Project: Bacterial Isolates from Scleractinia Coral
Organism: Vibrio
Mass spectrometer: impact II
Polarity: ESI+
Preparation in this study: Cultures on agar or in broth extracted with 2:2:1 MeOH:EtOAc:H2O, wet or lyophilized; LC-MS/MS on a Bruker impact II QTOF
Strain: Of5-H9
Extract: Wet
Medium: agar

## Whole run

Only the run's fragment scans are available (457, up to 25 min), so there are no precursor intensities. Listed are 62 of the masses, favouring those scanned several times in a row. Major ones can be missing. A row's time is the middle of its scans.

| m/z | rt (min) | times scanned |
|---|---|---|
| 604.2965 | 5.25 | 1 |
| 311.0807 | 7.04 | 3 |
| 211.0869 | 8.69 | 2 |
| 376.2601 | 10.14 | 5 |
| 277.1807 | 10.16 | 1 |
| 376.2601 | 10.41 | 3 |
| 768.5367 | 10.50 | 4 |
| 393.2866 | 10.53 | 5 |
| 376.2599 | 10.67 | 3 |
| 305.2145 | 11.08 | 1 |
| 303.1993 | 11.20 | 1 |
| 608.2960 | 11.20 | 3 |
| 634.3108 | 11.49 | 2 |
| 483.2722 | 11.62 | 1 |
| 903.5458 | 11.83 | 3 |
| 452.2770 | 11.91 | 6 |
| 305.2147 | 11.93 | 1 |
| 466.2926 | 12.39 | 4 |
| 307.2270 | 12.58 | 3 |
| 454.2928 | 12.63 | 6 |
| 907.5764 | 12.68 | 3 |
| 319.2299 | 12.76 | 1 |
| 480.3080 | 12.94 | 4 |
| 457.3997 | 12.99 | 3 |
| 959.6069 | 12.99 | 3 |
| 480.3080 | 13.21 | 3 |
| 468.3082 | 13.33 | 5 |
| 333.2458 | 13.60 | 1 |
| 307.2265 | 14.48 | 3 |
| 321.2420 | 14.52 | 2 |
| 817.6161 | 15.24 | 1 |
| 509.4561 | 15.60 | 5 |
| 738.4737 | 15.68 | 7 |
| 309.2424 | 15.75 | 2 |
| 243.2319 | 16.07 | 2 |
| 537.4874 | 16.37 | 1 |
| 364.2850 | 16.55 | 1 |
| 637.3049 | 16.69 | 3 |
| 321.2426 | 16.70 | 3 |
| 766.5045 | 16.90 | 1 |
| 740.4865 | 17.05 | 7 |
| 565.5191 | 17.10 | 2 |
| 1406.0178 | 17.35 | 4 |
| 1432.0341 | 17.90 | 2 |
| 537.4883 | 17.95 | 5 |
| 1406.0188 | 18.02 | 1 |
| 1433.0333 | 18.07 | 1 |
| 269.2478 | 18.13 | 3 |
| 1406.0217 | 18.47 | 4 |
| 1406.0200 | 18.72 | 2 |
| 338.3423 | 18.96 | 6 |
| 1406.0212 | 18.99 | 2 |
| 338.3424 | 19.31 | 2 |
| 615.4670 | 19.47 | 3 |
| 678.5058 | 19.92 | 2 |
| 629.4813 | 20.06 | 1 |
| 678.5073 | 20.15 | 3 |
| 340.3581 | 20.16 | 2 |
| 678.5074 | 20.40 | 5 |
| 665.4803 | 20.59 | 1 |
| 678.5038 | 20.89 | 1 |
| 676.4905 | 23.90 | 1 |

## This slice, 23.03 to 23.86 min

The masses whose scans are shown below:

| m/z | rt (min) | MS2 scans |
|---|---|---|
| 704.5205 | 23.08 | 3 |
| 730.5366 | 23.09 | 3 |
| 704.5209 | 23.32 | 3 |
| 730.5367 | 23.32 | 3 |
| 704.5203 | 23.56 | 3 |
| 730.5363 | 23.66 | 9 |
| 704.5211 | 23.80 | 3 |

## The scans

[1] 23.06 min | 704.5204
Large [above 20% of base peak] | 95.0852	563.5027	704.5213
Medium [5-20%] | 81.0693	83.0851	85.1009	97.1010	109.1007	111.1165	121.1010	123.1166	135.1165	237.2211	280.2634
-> Fragments are those of a phosphatidylethanolamine. Mass fits PE 33:1, C38H74NO8P, as [M+H]+.
Fragment ions: m/z 704.5213 C38H75NO8P+ precursor; m/z 563.5027 C36H67O4+ (C2H8NO4P lost); m/z 280.2634 C18H34NO+; m/z 237.2211 C16H29O+; m/z 123.1166 C9H15+; m/z 111.1165 C8H15+; m/z 109.1007 C8H13+; m/z 97.1010 C7H13+; m/z 95.0852 C7H11+; m/z 85.1009 C6H13+; m/z 83.0851 C6H11+; m/z 81.0693 C6H9+

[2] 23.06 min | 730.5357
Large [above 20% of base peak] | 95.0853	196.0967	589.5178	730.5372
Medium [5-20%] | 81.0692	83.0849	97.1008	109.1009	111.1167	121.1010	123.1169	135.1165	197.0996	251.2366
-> phosphatidylethanolamine; PE 35:2; C40H76NO8P; [M+H]+. Sum composition; the individual chains are not resolved.
Fragment ions: m/z 730.5372 C40H77NO8P+ precursor; m/z 589.5178 C38H69O4+ (C2H8NO4P lost); m/z 251.2366 C17H31O+; m/z 196.0967 C10H14NO3+; m/z 123.1169 C9H15+; m/z 111.1167 C8H15+; m/z 109.1009 C8H13+; m/z 97.1008 C7H13+; m/z 95.0853 C7H11+; m/z 83.0849 C6H11+; m/z 81.0692 C6H9+

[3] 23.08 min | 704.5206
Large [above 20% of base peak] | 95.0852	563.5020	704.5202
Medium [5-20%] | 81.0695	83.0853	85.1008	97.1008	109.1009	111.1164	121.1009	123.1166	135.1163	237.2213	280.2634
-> [M+H]+ of PE 33:1, C38H74NO8P (rule-based lipid annotation). Sum composition; the individual chains are not resolved.
Fragment ions: m/z 704.5202 C38H75NO8P+ precursor; m/z 563.5020 C36H67O4+ (C2H8NO4P lost); m/z 280.2634 C18H34NO+; m/z 237.2213 C16H29O+; m/z 123.1166 C9H15+; m/z 111.1164 C8H15+; m/z 109.1009 C8H13+; m/z 97.1008 C7H13+; m/z 95.0852 C7H11+; m/z 85.1008 C6H13+; m/z 83.0853 C6H11+; m/z 81.0695 C6H9+

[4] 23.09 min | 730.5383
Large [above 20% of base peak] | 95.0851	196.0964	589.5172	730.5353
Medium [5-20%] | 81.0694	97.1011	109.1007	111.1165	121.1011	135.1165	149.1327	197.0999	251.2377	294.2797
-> [M+H]+ of PE 35:2, C40H76NO8P (rule-based lipid annotation).
Fragment ions: m/z 730.5353 C40H77NO8P+ precursor; m/z 589.5172 C38H69O4+ (C2H8NO4P lost); m/z 294.2797 C19H36NO+; m/z 251.2377 C17H31O+; m/z 196.0964 C10H14NO3+; m/z 149.1327 C11H17+; m/z 111.1165 C8H15+; m/z 109.1007 C8H13+; m/z 97.1011 C7H13+; m/z 95.0851 C7H11+; m/z 81.0694 C6H9+

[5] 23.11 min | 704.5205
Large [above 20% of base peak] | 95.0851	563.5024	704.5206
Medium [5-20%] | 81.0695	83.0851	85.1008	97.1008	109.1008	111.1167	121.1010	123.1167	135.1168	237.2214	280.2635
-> PE 33:1, C38H74NO8P, [M+H]+; phosphatidylethanolamine by its class-specific fragments.
Fragment ions: m/z 704.5206 C38H75NO8P+ precursor; m/z 563.5024 C36H67O4+ (C2H8NO4P lost); m/z 280.2635 C18H34NO+; m/z 237.2214 C16H29O+; m/z 123.1167 C9H15+; m/z 111.1167 C8H15+; m/z 109.1008 C8H13+; m/z 97.1008 C7H13+; m/z 95.0851 C7H11+; m/z 85.1008 C6H13+; m/z 83.0851 C6H11+; m/z 81.0695 C6H9+

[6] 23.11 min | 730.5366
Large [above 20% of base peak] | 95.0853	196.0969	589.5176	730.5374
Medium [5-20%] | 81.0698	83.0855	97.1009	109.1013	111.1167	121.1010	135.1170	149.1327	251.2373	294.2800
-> [M+H]+ of PE 35:2, C40H76NO8P (rule-based lipid annotation).
Fragment ions: m/z 730.5374 C40H77NO8P+ precursor; m/z 589.5176 C38H69O4+ (C2H8NO4P lost); m/z 294.2800 C19H36NO+; m/z 251.2373 C17H31O+; m/z 196.0969 C10H14NO3+; m/z 149.1327 C11H17+; m/z 111.1167 C8H15+; m/z 109.1013 C8H13+; m/z 97.1009 C7H13+; m/z 95.0853 C7H11+; m/z 83.0855 C6H11+; m/z 81.0698 C6H9+

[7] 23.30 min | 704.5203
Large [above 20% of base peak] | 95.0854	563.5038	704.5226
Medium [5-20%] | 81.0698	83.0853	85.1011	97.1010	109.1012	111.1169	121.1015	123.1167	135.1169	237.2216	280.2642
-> phosphatidylethanolamine; PE 33:1; C38H74NO8P; [M+H]+.
Fragment ions: m/z 704.5226 C38H75NO8P+ precursor; m/z 563.5038 C36H67O4+ (C2H8NO4P lost); m/z 280.2642 C18H34NO+; m/z 237.2216 C16H29O+; m/z 123.1167 C9H15+; m/z 111.1169 C8H15+; m/z 109.1012 C8H13+; m/z 97.1010 C7H13+; m/z 95.0854 C7H11+; m/z 85.1011 C6H13+; m/z 83.0853 C6H11+; m/z 81.0698 C6H9+

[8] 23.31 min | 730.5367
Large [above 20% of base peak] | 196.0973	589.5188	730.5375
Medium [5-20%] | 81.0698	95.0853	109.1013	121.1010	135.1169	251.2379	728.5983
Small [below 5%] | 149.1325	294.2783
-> PE 35:2, C40H76NO8P, [M+H]+; phosphatidylethanolamine by its class-specific fragments.
Fragment ions: m/z 730.5375 C40H77NO8P+ precursor; m/z 589.5188 C38H69O4+ (C2H8NO4P lost); m/z 294.2783 C19H36NO+; m/z 251.2379 C17H31O+; m/z 196.0973 C10H14NO3+; m/z 149.1325 C11H17+; m/z 109.1013 C8H13+; m/z 95.0853 C7H11+; m/z 81.0698 C6H9+

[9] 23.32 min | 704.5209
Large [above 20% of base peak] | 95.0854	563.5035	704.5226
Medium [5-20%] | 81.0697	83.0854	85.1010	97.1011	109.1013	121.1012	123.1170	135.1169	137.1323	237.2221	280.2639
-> phosphatidylethanolamine; PE 33:1; C38H74NO8P; [M+H]+.
Fragment ions: m/z 704.5226 C38H75NO8P+ precursor; m/z 563.5035 C36H67O4+ (C2H8NO4P lost); m/z 280.2639 C18H34NO+; m/z 237.2221 C16H29O+; m/z 137.1323 C10H17+; m/z 123.1170 C9H15+; m/z 109.1013 C8H13+; m/z 97.1011 C7H13+; m/z 95.0854 C7H11+; m/z 85.1010 C6H13+; m/z 83.0854 C6H11+; m/z 81.0697 C6H9+

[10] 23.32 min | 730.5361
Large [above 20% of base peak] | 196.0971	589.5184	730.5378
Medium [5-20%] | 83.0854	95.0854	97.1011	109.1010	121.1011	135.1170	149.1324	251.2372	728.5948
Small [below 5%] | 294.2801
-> [M+H]+ of PE 35:2, C40H76NO8P (rule-based lipid annotation).
Fragment ions: m/z 730.5378 C40H77NO8P+ precursor; m/z 589.5184 C38H69O4+ (C2H8NO4P lost); m/z 294.2801 C19H36NO+; m/z 251.2372 C17H31O+; m/z 196.0971 C10H14NO3+; m/z 149.1324 C11H17+; m/z 109.1010 C8H13+; m/z 97.1011 C7H13+; m/z 95.0854 C7H11+; m/z 83.0854 C6H11+

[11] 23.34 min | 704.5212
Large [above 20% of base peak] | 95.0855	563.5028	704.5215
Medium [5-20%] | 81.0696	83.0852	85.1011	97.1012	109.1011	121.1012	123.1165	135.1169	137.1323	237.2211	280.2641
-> Level 3: PE 33:1 | C38H74NO8P | [M+H]+. Only the total of carbons and double bonds is known.
Fragment ions: m/z 704.5215 C38H75NO8P+ precursor; m/z 563.5028 C36H67O4+ (C2H8NO4P lost); m/z 280.2641 C18H34NO+; m/z 237.2211 C16H29O+; m/z 137.1323 C10H17+; m/z 123.1165 C9H15+; m/z 109.1011 C8H13+; m/z 97.1012 C7H13+; m/z 95.0855 C7H11+; m/z 85.1011 C6H13+; m/z 83.0852 C6H11+; m/z 81.0696 C6H9+

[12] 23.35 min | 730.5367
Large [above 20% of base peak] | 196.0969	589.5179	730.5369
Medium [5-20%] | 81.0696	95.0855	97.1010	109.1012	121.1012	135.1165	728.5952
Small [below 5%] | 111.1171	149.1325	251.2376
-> phosphatidylethanolamine; PE 35:2; C40H76NO8P; [M+H]+.
Fragment ions: m/z 730.5369 C40H77NO8P+ precursor; m/z 589.5179 C38H69O4+ (C2H8NO4P lost); m/z 251.2376 C17H31O+; m/z 196.0969 C10H14NO3+; m/z 149.1325 C11H17+; m/z 111.1171 C8H15+; m/z 109.1012 C8H13+; m/z 97.1010 C7H13+; m/z 95.0855 C7H11+; m/z 81.0696 C6H9+

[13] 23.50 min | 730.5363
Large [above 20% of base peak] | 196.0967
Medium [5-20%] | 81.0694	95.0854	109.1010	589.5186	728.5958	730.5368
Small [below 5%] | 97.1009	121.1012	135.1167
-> Ion C40H77NO8P+, likely [M+H]+ of C40H76NO8P; structure open. Likely class: Glycerophospholipids.
Fragment ions: m/z 730.5368 C40H77NO8P+ precursor; m/z 589.5186 C38H69O4+ (C2H8NO4P lost); m/z 196.0967 C10H14NO3+; m/z 109.1010 C8H13+; m/z 97.1009 C7H13+; m/z 95.0854 C7H11+; m/z 81.0694 C6H9+

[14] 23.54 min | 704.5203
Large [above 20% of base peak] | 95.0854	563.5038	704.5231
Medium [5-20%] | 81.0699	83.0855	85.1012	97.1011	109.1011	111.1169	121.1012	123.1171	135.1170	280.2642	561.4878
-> PE 33:1, C38H74NO8P, [M+H]+; phosphatidylethanolamine by its class-specific fragments.
Fragment ions: m/z 704.5231 C38H75NO8P+ precursor; m/z 563.5038 C36H67O4+ (C2H8NO4P lost); m/z 561.4878 C36H65O4+; m/z 280.2642 C18H34NO+; m/z 123.1171 C9H15+; m/z 111.1169 C8H15+; m/z 109.1011 C8H13+; m/z 97.1011 C7H13+; m/z 95.0854 C7H11+; m/z 85.1012 C6H13+; m/z 83.0855 C6H11+; m/z 81.0699 C6H9+

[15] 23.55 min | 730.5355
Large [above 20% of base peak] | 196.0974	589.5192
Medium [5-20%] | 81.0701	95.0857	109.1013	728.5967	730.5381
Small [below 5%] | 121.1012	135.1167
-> Ion C40H77NO8P+, likely [M+H]+ of C40H76NO8P; structure open. Likely class: Glycerophospholipids.
Fragment ions: m/z 730.5381 C40H77NO8P+ precursor; m/z 589.5192 C38H69O4+ (C2H8NO4P lost); m/z 196.0974 C10H14NO3+; m/z 109.1013 C8H13+; m/z 95.0857 C7H11+; m/z 81.0701 C6H9+

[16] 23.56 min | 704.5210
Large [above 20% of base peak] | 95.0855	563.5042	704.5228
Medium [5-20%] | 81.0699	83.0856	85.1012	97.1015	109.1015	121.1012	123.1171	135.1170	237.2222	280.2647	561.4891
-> [M+H]+ of PE 33:1, C38H74NO8P (rule-based lipid annotation).
Fragment ions: m/z 704.5228 C38H75NO8P+ precursor; m/z 563.5042 C36H67O4+ (C2H8NO4P lost); m/z 561.4891 C36H65O4+; m/z 237.2222 C16H29O+; m/z 123.1171 C9H15+; m/z 109.1015 C8H13+; m/z 97.1015 C7H13+; m/z 95.0855 C7H11+; m/z 85.1012 C6H13+; m/z 83.0856 C6H11+; m/z 81.0699 C6H9+

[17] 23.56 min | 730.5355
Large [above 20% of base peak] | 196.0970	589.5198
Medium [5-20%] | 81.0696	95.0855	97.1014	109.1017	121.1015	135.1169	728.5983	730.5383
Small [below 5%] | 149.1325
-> Ion C40H77NO8P+, likely [M+H]+ of C40H76NO8P; structure open. Likely class: Glycerophospholipids.
Fragment ions: m/z 730.5383 C40H77NO8P+ precursor; m/z 589.5198 C38H69O4+ (C2H8NO4P lost); m/z 196.0970 C10H14NO3+; m/z 149.1325 C11H17+; m/z 109.1017 C8H13+; m/z 97.1014 C7H13+; m/z 95.0855 C7H11+; m/z 81.0696 C6H9+

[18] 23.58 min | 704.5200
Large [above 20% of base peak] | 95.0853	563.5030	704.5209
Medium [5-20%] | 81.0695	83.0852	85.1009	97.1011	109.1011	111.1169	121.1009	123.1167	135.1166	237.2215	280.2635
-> PE 33:1, C38H74NO8P, [M+H]+; phosphatidylethanolamine by its class-specific fragments.
Fragment ions: m/z 704.5209 C38H75NO8P+ precursor; m/z 563.5030 C36H67O4+ (C2H8NO4P lost); m/z 280.2635 C18H34NO+; m/z 237.2215 C16H29O+; m/z 123.1167 C9H15+; m/z 111.1169 C8H15+; m/z 109.1011 C8H13+; m/z 97.1011 C7H13+; m/z 95.0853 C7H11+; m/z 85.1009 C6H13+; m/z 83.0852 C6H11+; m/z 81.0695 C6H9+

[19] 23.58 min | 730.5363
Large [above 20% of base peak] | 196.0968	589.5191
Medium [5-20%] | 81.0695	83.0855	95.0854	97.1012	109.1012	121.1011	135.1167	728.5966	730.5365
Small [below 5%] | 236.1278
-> phosphatidylethanolamine; PE 35:2; C40H76NO8P; [M+H]+.
Fragment ions: m/z 730.5365 C40H77NO8P+ precursor; m/z 589.5191 C38H69O4+ (C2H8NO4P lost); m/z 236.1278 C13H18NO3+; m/z 196.0968 C10H14NO3+; m/z 109.1012 C8H13+; m/z 97.1012 C7H13+; m/z 95.0854 C7H11+; m/z 83.0855 C6H11+; m/z 81.0695 C6H9+

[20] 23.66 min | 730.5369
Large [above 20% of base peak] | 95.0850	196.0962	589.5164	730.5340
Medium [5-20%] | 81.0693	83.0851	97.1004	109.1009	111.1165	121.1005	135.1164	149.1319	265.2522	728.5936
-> PE 35:2, C40H76NO8P, [M+H]+; phosphatidylethanolamine by its class-specific fragments.
Fragment ions: m/z 730.5340 C40H77NO8P+ precursor; m/z 265.2522 C18H33O+; m/z 196.0962 C10H14NO3+; m/z 149.1319 C11H17+; m/z 111.1165 C8H15+; m/z 109.1009 C8H13+; m/z 97.1004 C7H13+; m/z 95.0850 C7H11+; m/z 83.0851 C6H11+; m/z 81.0693 C6H9+

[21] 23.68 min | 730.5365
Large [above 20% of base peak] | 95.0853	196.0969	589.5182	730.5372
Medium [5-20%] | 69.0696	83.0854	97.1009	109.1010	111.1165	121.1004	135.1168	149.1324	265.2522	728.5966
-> PE 35:2, C40H76NO8P, [M+H]+; phosphatidylethanolamine by its class-specific fragments.
Fragment ions: m/z 730.5372 C40H77NO8P+ precursor; m/z 589.5182 C38H69O4+ (C2H8NO4P lost); m/z 265.2522 C18H33O+; m/z 196.0969 C10H14NO3+; m/z 149.1324 C11H17+; m/z 111.1165 C8H15+; m/z 109.1010 C8H13+; m/z 97.1009 C7H13+; m/z 95.0853 C7H11+; m/z 83.0854 C6H11+; m/z 69.0696 C5H9+

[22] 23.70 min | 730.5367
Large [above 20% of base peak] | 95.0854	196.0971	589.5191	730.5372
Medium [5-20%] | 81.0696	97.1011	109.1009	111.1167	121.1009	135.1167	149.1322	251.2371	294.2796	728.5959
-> PE 35:2, C40H76NO8P, [M+H]+; phosphatidylethanolamine by its class-specific fragments.
Fragment ions: m/z 730.5372 C40H77NO8P+ precursor; m/z 589.5191 C38H69O4+ (C2H8NO4P lost); m/z 294.2796 C19H36NO+; m/z 251.2371 C17H31O+; m/z 196.0971 C10H14NO3+; m/z 149.1322 C11H17+; m/z 111.1167 C8H15+; m/z 109.1009 C8H13+; m/z 97.1011 C7H13+; m/z 95.0854 C7H11+; m/z 81.0696 C6H9+

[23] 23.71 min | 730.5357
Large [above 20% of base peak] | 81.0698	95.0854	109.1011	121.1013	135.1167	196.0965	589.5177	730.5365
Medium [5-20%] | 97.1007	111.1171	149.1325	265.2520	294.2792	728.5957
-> [M+H]+ of PE 35:2, C40H76NO8P (rule-based lipid annotation).
Fragment ions: m/z 730.5365 C40H77NO8P+ precursor; m/z 589.5177 C38H69O4+ (C2H8NO4P lost); m/z 294.2792 C19H36NO+; m/z 265.2520 C18H33O+; m/z 196.0965 C10H14NO3+; m/z 149.1325 C11H17+; m/z 111.1171 C8H15+; m/z 109.1011 C8H13+; m/z 97.1007 C7H13+; m/z 95.0854 C7H11+; m/z 81.0698 C6H9+

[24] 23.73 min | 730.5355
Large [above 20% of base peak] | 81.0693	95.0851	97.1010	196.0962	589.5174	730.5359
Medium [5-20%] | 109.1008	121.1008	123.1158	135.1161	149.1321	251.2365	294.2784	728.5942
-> PE 35:2, C40H76NO8P, [M+H]+; phosphatidylethanolamine by its class-specific fragments.
Fragment ions: m/z 730.5359 C40H77NO8P+ precursor; m/z 589.5174 C38H69O4+ (C2H8NO4P lost); m/z 294.2784 C19H36NO+; m/z 251.2365 C17H31O+; m/z 196.0962 C10H14NO3+; m/z 149.1321 C11H17+; m/z 109.1008 C8H13+; m/z 97.1010 C7H13+; m/z 95.0851 C7H11+; m/z 81.0693 C6H9+

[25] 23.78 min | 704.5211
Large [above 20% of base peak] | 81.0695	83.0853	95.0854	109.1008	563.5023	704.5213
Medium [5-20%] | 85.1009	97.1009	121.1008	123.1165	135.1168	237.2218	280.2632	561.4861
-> PE 33:1, C38H74NO8P, [M+H]+; phosphatidylethanolamine by its class-specific fragments. Sum composition; the individual chains are not resolved.
Fragment ions: m/z 704.5213 C38H75NO8P+ precursor; m/z 563.5023 C36H67O4+ (C2H8NO4P lost); m/z 561.4861 C36H65O4+; m/z 280.2632 C18H34NO+; m/z 237.2218 C16H29O+; m/z 123.1165 C9H15+; m/z 109.1008 C8H13+; m/z 97.1009 C7H13+; m/z 95.0854 C7H11+; m/z 85.1009 C6H13+; m/z 83.0853 C6H11+; m/z 81.0695 C6H9+

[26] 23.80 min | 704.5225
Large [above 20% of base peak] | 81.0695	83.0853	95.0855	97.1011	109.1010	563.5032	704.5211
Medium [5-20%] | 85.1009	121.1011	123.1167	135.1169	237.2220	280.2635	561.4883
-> PE 33:1, C38H74NO8P, [M+H]+; phosphatidylethanolamine by its class-specific fragments.
Fragment ions: m/z 704.5211 C38H75NO8P+ precursor; m/z 563.5032 C36H67O4+ (C2H8NO4P lost); m/z 561.4883 C36H65O4+; m/z 280.2635 C18H34NO+; m/z 237.2220 C16H29O+; m/z 123.1167 C9H15+; m/z 109.1010 C8H13+; m/z 97.1011 C7H13+; m/z 95.0855 C7H11+; m/z 85.1009 C6H13+; m/z 83.0853 C6H11+; m/z 81.0695 C6H9+

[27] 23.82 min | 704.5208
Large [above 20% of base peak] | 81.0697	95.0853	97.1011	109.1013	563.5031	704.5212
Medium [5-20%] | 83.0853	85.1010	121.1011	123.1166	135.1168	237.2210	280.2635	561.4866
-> Fragments are those of a phosphatidylethanolamine. Mass fits PE 33:1, C38H74NO8P, as [M+H]+.
Fragment ions: m/z 704.5212 C38H75NO8P+ precursor; m/z 563.5031 C36H67O4+ (C2H8NO4P lost); m/z 561.4866 C36H65O4+; m/z 280.2635 C18H34NO+; m/z 237.2210 C16H29O+; m/z 123.1166 C9H15+; m/z 109.1013 C8H13+; m/z 97.1011 C7H13+; m/z 95.0853 C7H11+; m/z 85.1010 C6H13+; m/z 83.0853 C6H11+; m/z 81.0697 C6H9+

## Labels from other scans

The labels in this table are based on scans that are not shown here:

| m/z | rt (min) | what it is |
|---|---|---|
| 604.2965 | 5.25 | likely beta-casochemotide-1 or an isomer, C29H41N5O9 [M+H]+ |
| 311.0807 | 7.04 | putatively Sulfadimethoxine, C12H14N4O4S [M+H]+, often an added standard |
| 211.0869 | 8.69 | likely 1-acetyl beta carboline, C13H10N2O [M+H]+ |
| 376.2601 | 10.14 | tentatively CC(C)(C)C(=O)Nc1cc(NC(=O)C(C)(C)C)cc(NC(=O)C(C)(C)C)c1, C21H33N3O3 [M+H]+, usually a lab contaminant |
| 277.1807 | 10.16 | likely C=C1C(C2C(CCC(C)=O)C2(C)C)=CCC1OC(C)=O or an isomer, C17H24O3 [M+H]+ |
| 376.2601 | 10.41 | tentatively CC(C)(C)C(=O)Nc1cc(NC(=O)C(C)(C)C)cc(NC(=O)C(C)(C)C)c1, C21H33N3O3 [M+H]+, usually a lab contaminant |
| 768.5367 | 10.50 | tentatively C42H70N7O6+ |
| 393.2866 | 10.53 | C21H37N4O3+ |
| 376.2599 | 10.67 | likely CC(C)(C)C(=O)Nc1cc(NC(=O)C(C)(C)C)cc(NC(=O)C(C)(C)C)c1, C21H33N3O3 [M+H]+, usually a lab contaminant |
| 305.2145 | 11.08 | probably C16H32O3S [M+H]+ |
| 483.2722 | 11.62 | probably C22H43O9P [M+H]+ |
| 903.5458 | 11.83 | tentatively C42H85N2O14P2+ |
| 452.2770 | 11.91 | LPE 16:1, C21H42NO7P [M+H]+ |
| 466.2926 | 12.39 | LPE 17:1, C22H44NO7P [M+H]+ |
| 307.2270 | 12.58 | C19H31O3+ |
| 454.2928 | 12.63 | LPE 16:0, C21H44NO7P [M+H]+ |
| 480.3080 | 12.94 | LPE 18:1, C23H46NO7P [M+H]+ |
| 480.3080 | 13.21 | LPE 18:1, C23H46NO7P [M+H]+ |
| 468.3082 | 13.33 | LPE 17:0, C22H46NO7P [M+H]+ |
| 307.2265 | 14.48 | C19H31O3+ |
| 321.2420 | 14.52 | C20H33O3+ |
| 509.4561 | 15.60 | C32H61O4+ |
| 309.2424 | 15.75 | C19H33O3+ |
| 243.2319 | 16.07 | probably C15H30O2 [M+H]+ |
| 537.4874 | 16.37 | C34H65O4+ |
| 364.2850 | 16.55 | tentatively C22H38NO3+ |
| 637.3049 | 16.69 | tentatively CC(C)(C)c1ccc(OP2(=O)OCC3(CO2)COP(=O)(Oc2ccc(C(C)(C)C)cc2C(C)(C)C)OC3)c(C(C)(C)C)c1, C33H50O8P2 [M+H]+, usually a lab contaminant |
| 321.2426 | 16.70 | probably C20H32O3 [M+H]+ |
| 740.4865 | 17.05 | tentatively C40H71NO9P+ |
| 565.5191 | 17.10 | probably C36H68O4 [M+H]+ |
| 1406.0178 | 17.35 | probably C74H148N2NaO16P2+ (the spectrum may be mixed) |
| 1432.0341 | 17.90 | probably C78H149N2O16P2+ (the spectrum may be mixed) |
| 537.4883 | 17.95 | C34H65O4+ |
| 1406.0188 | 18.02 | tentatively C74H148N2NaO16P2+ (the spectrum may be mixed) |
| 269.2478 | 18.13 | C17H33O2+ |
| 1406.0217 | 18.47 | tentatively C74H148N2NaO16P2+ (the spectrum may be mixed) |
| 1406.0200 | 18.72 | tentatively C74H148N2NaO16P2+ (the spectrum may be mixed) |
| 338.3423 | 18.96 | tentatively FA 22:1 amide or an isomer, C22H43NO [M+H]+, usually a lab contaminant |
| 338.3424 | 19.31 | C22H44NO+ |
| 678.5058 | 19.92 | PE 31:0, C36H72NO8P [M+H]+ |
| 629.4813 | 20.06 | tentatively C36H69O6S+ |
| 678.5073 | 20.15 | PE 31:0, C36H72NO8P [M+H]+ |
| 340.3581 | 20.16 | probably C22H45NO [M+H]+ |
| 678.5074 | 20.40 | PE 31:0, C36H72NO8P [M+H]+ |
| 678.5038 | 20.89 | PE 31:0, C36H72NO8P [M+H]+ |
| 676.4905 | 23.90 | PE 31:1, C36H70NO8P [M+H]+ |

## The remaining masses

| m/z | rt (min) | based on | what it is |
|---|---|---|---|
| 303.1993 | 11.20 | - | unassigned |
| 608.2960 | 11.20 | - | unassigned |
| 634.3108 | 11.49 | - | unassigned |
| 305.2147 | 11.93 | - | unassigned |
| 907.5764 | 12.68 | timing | probably [2M+H]+ of the molecule that gives 454.2928 (LPE 16:0) |
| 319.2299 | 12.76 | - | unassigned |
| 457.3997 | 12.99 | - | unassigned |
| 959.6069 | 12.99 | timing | probably [2M+H]+ of the molecule that gives 480.3080 (LPE 18:1) |
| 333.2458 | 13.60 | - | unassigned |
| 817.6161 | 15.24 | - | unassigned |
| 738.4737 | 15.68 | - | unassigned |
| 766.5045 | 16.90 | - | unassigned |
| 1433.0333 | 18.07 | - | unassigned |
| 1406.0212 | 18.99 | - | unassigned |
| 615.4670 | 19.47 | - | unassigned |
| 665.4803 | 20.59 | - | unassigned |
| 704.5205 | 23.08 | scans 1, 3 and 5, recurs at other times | PE 33:1, C38H74NO8P [M+H]+ (perhaps background, or a peak's tail) |
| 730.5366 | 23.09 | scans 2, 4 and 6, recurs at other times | PE 35:2, C40H76NO8P [M+H]+ (perhaps background, or a peak's tail) |
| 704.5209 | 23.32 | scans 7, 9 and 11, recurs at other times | PE 33:1, C38H74NO8P [M+H]+ (perhaps background, or a peak's tail) |
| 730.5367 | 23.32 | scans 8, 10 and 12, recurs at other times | PE 35:2, C40H76NO8P [M+H]+ (perhaps background, or a peak's tail) |
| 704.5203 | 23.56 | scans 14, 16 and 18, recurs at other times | PE 33:1, C38H74NO8P [M+H]+ (perhaps background, or a peak's tail) |
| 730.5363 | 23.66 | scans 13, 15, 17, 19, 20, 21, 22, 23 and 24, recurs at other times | PE 35:2, C40H76NO8P [M+H]+ (perhaps background, or a peak's tail) |
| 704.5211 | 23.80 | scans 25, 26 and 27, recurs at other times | PE 33:1, C38H74NO8P [M+H]+ (perhaps background, or a peak's tail) |

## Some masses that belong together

- At 12.63 min, 2 masses probably come from one molecule, LPE 16:0 (C21H44NO7P): 454.2928 [M+H]+ and 907.5764 [2M+H]+.
- At 12.94 min, 2 masses probably come from one molecule, LPE 18:1 (C23H46NO7P): 480.3080 [M+H]+ and 959.6069 [2M+H]+.